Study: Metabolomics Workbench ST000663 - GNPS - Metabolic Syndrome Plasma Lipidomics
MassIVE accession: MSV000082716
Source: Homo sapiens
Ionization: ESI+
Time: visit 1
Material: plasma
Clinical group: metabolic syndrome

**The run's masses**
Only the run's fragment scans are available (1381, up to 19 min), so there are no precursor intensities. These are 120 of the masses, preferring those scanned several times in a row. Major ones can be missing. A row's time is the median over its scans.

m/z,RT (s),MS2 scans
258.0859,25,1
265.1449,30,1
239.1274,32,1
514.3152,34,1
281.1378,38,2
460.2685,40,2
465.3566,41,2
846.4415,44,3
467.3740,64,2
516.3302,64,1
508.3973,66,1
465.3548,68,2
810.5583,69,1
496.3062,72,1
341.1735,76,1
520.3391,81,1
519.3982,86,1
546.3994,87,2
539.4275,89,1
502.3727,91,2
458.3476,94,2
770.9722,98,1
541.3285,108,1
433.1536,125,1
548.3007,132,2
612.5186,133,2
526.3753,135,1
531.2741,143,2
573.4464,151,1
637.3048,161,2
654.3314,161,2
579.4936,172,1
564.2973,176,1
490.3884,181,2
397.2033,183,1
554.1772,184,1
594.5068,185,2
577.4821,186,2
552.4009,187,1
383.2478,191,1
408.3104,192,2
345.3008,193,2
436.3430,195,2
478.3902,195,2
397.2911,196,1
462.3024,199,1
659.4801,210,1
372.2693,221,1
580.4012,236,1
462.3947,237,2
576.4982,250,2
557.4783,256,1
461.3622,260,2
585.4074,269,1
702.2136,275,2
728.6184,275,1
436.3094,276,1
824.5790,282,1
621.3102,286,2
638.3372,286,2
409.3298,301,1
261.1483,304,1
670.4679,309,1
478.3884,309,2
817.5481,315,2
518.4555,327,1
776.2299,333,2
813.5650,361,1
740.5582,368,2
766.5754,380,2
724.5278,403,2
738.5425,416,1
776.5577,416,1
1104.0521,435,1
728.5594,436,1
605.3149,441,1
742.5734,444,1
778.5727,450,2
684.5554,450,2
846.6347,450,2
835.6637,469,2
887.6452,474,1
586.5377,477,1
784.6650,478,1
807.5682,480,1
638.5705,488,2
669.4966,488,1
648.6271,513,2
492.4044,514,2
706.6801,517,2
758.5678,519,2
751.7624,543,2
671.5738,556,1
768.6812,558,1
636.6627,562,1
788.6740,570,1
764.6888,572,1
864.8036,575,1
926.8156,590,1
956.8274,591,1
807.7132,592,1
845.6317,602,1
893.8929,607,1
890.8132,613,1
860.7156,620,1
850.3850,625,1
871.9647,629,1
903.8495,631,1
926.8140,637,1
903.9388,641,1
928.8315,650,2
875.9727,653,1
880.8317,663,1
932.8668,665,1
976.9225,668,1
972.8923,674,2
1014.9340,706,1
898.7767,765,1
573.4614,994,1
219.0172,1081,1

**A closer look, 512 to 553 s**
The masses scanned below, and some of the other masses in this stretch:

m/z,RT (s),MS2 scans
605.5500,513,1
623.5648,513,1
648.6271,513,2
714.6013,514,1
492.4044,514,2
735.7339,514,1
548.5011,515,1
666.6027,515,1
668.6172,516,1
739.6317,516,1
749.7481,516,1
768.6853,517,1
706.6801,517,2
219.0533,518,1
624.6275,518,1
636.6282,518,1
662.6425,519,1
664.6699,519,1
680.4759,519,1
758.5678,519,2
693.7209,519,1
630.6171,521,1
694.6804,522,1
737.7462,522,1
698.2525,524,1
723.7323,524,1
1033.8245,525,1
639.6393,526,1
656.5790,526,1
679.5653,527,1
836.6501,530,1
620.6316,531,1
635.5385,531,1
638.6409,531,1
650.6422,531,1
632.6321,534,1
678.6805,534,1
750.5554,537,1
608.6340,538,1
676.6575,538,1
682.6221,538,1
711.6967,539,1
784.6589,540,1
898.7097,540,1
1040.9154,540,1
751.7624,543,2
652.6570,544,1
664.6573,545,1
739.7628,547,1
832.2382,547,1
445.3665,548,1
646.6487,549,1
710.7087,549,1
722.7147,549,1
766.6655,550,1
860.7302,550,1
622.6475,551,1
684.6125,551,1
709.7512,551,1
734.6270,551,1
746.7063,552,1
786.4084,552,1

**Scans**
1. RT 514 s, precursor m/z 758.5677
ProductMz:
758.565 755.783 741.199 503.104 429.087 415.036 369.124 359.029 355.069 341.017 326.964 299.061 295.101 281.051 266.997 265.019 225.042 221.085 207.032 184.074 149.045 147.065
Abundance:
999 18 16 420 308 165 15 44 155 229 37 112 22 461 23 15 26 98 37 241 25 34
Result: Level 3: PC 34:2 | C42H80NO8P | [M+H]+.
Assigned peaks:
147.065: C6H11O4+
149.045: C5H9O5+
184.074: C5H15NO4P+
221.085: C15H11NO+•
758.565: C42H81NO8P+ (precursor)

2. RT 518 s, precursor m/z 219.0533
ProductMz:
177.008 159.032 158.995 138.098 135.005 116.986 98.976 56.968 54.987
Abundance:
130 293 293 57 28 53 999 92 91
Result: Reads as metal adduct ion.

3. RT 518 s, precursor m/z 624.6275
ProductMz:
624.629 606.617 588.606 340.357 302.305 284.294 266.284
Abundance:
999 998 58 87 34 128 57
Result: Cer 40:0;O2, C40H81NO3, [M+H]+ (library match). Only the total of carbons and double bonds is known. (ceramide).
Assigned peaks:
266.284: C18H36N+
284.294: C18H38NO+
302.305: C18H40NO2+
340.357: C22H46NO+
588.606: C40H78NO+ (loss of 2 H2O)
606.617: C40H80NO2+ (loss of H2O)
624.629: C40H82NO3+ (precursor)

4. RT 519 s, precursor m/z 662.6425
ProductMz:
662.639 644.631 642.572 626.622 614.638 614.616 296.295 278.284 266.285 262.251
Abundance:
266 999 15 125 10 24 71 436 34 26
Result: A weak lead: Cer 43:2;O2, C43H83NO3, [M+H]+.
Assigned peaks:
278.284: C19H36N+
296.295: C19H38NO+
626.622: C43H80NO+ (loss of 2 H2O)
644.631: C43H82NO2+ (loss of H2O)
662.639: C43H84NO3+ (precursor)

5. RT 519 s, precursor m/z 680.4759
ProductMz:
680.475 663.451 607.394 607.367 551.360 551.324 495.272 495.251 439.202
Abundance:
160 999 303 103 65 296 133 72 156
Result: Likely Tris(2,4-di-tert-butylphenyl)phosphate, CC(C)(C)c1ccc(OP(=O)(Oc2ccc(C(C)(C)C)cc2C(C)(C)C)Oc2ccc(C(C)(C)C)cc2C(C)(C)C)c(C(C)(C)C)c1 or a close isomer (C42H63O4P, [M+NH4]+). Likely class: Organic phosphoric acids and derivatives.
Possible structures for C42H63O4P [M+NH4]+ (probability):
Tris(2,4-di-tert-butylphenyl)phosphate, CC(C)(C)c1ccc(OP(=O)(Oc2ccc(C(C)(C)C)cc2C(C)(C)C)Oc2ccc(C(C)(C)C)cc2C(C)(C)C)c(C(C)(C)C)c1: 0.39
tris(3,5-ditert-butylphenyl) phosphate, CC(C)(C)c1cc(OP(=O)(Oc2cc(C(C)(C)C)cc(C(C)(C)C)c2)Oc2cc(C(C)(C)C)cc(C(C)(C)C)c2)cc(C(C)(C)C)c1: 0.04
not listed: 0.57
Assigned peaks:
439.202: C26H32O4P+
607.394: C38H56O4P+ (loss of C4H11N)
663.451: C42H64O4P+ (loss of NH3)
680.475: C42H67NO4P+ (precursor)

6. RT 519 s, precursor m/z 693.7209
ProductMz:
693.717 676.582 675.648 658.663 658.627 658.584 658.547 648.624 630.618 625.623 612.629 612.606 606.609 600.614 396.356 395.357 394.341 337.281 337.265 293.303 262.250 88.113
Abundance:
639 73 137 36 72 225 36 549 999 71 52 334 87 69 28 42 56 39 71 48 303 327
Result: Reads as inorganic or metal-containing ion. This scan alone may not settle the call.

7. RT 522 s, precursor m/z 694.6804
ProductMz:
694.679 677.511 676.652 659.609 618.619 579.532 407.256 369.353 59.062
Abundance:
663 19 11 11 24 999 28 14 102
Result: Reads as inorganic or metal-containing ion.

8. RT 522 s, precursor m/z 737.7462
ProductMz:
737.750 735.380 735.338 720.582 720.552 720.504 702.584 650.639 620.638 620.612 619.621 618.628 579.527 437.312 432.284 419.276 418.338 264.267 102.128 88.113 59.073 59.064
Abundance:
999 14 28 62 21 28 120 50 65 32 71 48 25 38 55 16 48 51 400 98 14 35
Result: By mass alone: 102.128 C6H16N+, 88.113 C5H14N+.

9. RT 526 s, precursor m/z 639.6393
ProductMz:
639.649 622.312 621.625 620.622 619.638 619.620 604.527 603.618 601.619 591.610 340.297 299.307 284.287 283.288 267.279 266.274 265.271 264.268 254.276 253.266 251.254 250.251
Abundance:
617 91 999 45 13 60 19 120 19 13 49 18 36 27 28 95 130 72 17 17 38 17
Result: Mass differences fit 2 H2O to 603.618. Ranked ion formulas (unconfirmed): C40H83N2O3+, score 0.89. The first would be C40H82N2O3 as [M+H]+. Under C40H83N2O3+: fragments: 621.625 C40H81N2O2+, 603.618 C40H79N2O+, 264.268 C18H34N+.

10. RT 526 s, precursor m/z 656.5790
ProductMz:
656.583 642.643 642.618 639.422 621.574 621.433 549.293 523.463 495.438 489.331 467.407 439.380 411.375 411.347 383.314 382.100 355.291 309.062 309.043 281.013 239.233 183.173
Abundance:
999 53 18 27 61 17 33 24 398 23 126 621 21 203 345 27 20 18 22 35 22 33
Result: Level 3: TG 36:0 | C39H74O6 | [M+NH4]+. Only the total of carbons and double bonds is known.
Assigned peaks:
183.173: C12H23O+
383.314: C23H43O4+
411.347: C25H47O4+
439.380: C27H51O4+
467.407: C29H55O4+
495.438: C31H59O4+
656.583: C39H78NO6+ (precursor)

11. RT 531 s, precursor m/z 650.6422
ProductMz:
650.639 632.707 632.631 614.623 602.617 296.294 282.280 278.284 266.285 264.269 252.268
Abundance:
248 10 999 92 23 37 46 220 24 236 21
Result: A weak lead: Cer 42:1;O2, C42H83NO3, [M+H]+.
Assigned peaks:
264.269: C18H34N+
278.284: C19H36N+
282.280: C18H36NO+
614.623: C42H80NO+ (loss of 2 H2O)
632.631: C42H82NO2+ (loss of H2O)
650.639: C42H84NO3+ (precursor)

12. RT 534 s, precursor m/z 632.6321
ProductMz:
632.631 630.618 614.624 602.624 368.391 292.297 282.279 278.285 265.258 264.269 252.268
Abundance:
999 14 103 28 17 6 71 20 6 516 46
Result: Elutes with scan 11, and together they fit one molecule, C42H83NO3, as [M+H]+ there and [M+H-H2O]+ here. So this ion is probably C42H82NO2+.
Assigned peaks:
252.268: C17H34N+
264.269: C18H34N+
282.279: C18H36NO+
602.624: C41H80NO+ (loss of CH2O)
614.624: C42H80NO+ (loss of H2O)
632.631: C42H82NO2+ (precursor)

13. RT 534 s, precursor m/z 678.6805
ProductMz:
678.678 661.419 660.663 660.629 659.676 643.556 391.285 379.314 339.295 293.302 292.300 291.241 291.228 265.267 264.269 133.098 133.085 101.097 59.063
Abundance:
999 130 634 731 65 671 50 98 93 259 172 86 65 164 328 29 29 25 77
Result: Reads as inorganic or metal-containing ion. This scan alone may not settle the call.

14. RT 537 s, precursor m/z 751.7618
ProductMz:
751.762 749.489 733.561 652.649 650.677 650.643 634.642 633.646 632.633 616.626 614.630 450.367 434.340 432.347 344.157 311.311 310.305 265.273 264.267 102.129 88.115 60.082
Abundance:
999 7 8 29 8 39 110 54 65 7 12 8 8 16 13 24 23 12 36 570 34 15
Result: By mass alone: 102.129 C6H16N+. Ranked ion formulas (unconfirmed): C48H99N2O3+, score 0.17.

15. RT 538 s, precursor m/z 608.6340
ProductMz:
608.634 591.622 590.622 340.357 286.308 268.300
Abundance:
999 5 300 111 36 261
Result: Ion C40H82NO2+, likely [M+H]+ of C40H81NO2; structure open. Likely class: Fatty Acyls.
Assigned peaks:
268.300: C18H38N+
340.357: C22H46NO+
590.622: C40H80NO+ (loss of H2O)
608.634: C40H82NO2+ (precursor)

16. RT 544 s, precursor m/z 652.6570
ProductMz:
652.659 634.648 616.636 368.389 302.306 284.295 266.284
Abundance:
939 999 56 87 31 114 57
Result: C42H85NO3, seen as [M+H]+: Cer 42:0;O2. Sum composition; the individual chains are not resolved. Belongs to ceramide.
Assigned peaks:
266.284: C18H36N+
284.295: C18H38NO+
302.306: C18H40NO2+
368.389: C24H50NO+
616.636: C42H82NO+ (loss of 2 H2O)
634.648: C42H84NO2+ (loss of H2O)
652.659: C42H86NO3+ (precursor)

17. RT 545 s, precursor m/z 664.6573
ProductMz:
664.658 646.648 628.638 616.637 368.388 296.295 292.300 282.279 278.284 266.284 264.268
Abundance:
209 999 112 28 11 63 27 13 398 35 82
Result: Ion C43H86NO3+, likely [M+H]+ of C43H85NO3; structure open. Likely class: Sphingolipids.
Assigned peaks:
264.268: C18H34N+
278.284: C19H36N+
296.295: C19H38NO+
628.638: C43H82NO+ (loss of 2 H2O)
646.648: C43H84NO2+ (loss of H2O)
664.658: C43H86NO3+ (precursor)

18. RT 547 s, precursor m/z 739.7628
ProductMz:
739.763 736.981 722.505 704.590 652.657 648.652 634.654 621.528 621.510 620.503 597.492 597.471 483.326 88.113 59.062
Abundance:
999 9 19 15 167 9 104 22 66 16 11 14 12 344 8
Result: By mass alone: 88.113 C5H14N+. Ranked ion formulas (unconfirmed): C47H99N2O3+, score 0.17.

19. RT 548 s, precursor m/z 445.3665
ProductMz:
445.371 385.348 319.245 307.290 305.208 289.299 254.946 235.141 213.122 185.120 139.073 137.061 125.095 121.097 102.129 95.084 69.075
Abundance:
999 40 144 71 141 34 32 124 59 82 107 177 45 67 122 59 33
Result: Ion formula probably C29H49O3+. This scan alone may not settle the call.

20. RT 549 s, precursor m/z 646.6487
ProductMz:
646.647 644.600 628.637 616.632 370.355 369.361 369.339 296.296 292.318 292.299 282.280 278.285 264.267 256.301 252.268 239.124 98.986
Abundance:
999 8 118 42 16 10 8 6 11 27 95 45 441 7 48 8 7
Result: Appears at about the same time as scan 17, and together they fit one molecule, C43H85NO3, as [M+H]+ there and [M+H-H2O]+ here. That would make the ion C43H84NO2+.
Assigned peaks:
252.268: C17H34N+
264.267: C18H34N+
278.285: C19H36N+
282.280: C18H36NO+
292.299: C20H38N+
628.637: C43H82NO+ (loss of H2O)
646.647: C43H84NO2+ (precursor)

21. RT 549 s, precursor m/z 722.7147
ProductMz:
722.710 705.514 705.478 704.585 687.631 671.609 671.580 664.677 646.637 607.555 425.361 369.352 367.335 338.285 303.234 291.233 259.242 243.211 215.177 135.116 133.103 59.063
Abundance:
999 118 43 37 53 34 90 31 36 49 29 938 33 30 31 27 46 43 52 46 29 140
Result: Ranked ion formulas (unconfirmed): C50H92NO+, score 0.65. Under C50H92NO+: assigned ions: 369.352 C27H45+, 259.242 C19H31+, 243.211 C18H27+, 135.116 C10H15+.

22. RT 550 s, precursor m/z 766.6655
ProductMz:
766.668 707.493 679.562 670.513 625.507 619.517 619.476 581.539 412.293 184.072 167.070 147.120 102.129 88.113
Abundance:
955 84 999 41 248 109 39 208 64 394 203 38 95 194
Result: By mass alone: 102.129 C6H16N+, 88.113 C5H14N+.

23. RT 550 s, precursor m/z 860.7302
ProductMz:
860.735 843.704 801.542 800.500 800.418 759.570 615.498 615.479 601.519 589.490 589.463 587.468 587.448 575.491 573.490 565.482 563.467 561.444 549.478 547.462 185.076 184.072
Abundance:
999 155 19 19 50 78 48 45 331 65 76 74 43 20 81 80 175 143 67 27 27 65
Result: Ion formula probably C53H98NO7+.
Assigned peaks:
549.478: C34H63NO4+•
563.467: C35H63O5+
565.482: C35H65O5+
573.490: C37H65O4+
575.491: C33H67O7+
587.468: C37H63O5+
601.519: C39H69O4+
615.498: C39H67O5+
843.704: C53H95O7+ (loss of NH3)
860.735: C53H98NO7+ (precursor)

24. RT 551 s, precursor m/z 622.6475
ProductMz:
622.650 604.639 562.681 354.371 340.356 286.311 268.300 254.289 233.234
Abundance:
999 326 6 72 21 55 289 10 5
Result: Ion C41H84NO2+, likely [M+H]+ of C41H83NO2; structure open. Likely class: Fatty Acyls.
Possible structures for C41H83NO2 [M+H]+ (probability):
CCCCCCCCCCCCCCCCCCCCCCC(=O)NC(C)C(O)CCCCCCCCCCCCCCC (in silico): 0.19
not listed: 0.81
Assigned peaks:
268.300: C18H38N+
286.311: C18H40NO+
340.356: C22H46NO+
354.371: C23H48NO+
604.639: C41H82NO+ (loss of H2O)
622.650: C41H84NO2+ (precursor)

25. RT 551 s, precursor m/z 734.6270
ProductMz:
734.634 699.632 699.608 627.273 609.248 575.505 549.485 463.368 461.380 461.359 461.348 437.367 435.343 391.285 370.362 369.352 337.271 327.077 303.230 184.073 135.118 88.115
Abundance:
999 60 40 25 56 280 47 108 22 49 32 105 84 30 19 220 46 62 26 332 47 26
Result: Formula only (level 4): ion C45H84NO6+; adduct uncertain.
Assigned peaks:
303.230: C20H31O2+
369.352: C27H45+
391.285: C24H39O4+
463.368: C28H49NO4+•
549.485: C35H65O4+
575.505: C37H67O4+
734.634: C45H84NO6+ (precursor)

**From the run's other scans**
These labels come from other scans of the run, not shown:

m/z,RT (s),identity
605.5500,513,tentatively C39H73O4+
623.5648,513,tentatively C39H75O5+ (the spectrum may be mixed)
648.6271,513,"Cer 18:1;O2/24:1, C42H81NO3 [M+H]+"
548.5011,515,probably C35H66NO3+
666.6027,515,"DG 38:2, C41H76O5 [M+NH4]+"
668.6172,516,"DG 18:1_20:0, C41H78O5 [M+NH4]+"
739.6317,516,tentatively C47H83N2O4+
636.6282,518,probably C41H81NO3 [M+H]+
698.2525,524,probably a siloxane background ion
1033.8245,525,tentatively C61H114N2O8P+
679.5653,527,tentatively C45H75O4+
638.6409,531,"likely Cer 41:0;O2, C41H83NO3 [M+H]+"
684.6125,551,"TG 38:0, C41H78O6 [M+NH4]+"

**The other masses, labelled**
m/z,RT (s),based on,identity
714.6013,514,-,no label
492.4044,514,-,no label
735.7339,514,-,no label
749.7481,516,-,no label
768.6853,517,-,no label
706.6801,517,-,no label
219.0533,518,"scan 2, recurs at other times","probably a metal adduct ion (perhaps background, or a peak's tail)"
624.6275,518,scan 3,"putatively Cer 40:0;O2, C40H81NO3 [M+H]+"
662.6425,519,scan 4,"tentatively Cer 43:2;O2, C43H83NO3 [M+H]+"
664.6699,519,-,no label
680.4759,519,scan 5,"likely Tris(2,4-di-tert-butylphenyl)phosphate or an isomer, C42H63O4P [M+NH4]+, usually a lab contaminant"
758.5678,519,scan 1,"PC 34:2, C42H80NO8P [M+H]+"
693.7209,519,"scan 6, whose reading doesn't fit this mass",no label
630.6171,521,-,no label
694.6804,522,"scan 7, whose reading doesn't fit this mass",no label
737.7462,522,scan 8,no label
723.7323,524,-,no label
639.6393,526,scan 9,no label
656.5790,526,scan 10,"TG 36:0, C39H74O6 [M+NH4]+"
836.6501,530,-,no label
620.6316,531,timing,probably [M+H-H2O]+ of the molecule that gives 638.6409 (likely Cer 41:0;O2)
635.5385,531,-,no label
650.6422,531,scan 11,"tentatively Cer 42:1;O2, C42H83NO3 [M+H]+"
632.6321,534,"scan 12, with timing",probably [M+H-H2O]+ of the molecule that gives 650.6422 (tentatively Cer 42:1;O2)
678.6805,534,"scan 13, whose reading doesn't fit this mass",no label
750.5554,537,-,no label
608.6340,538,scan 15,probably C40H81NO2 [M+H]+
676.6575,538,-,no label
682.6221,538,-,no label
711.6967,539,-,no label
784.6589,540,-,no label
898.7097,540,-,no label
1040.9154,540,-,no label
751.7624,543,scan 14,no label
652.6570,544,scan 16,"putatively Cer 42:0;O2, C42H85NO3 [M+H]+"
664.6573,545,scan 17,probably C43H85NO3 [M+H]+
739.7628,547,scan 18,no label
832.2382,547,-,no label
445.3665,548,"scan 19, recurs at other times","tentatively C29H49O3+ (perhaps background, or a peak's tail)"
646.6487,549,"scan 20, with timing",probably [M+H-H2O]+ of the molecule that gives 664.6573 (C43H85NO3)
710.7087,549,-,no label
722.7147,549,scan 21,no label
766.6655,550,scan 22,no label
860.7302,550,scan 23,tentatively C53H98NO7+
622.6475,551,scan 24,probably C41H83NO2 [M+H]+
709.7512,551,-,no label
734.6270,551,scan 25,C45H84NO6+
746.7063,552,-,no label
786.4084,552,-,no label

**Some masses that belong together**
- At 531 s, 2 masses probably come from one molecule, likely Cer 41:0;O2 (C41H83NO3): 638.6409 [M+H]+ and 620.6316 [M+H-H2O]+.
- At 531 s, 2 masses probably come from one molecule, tentatively Cer 42:1;O2 (C42H83NO3): 650.6422 [M+H]+ and 632.6321 [M+H-H2O]+.
- At 545 s, 2 masses probably come from one molecule, C43H85NO3: 664.6573 [M+H]+ and 646.6487 [M+H-H2O]+.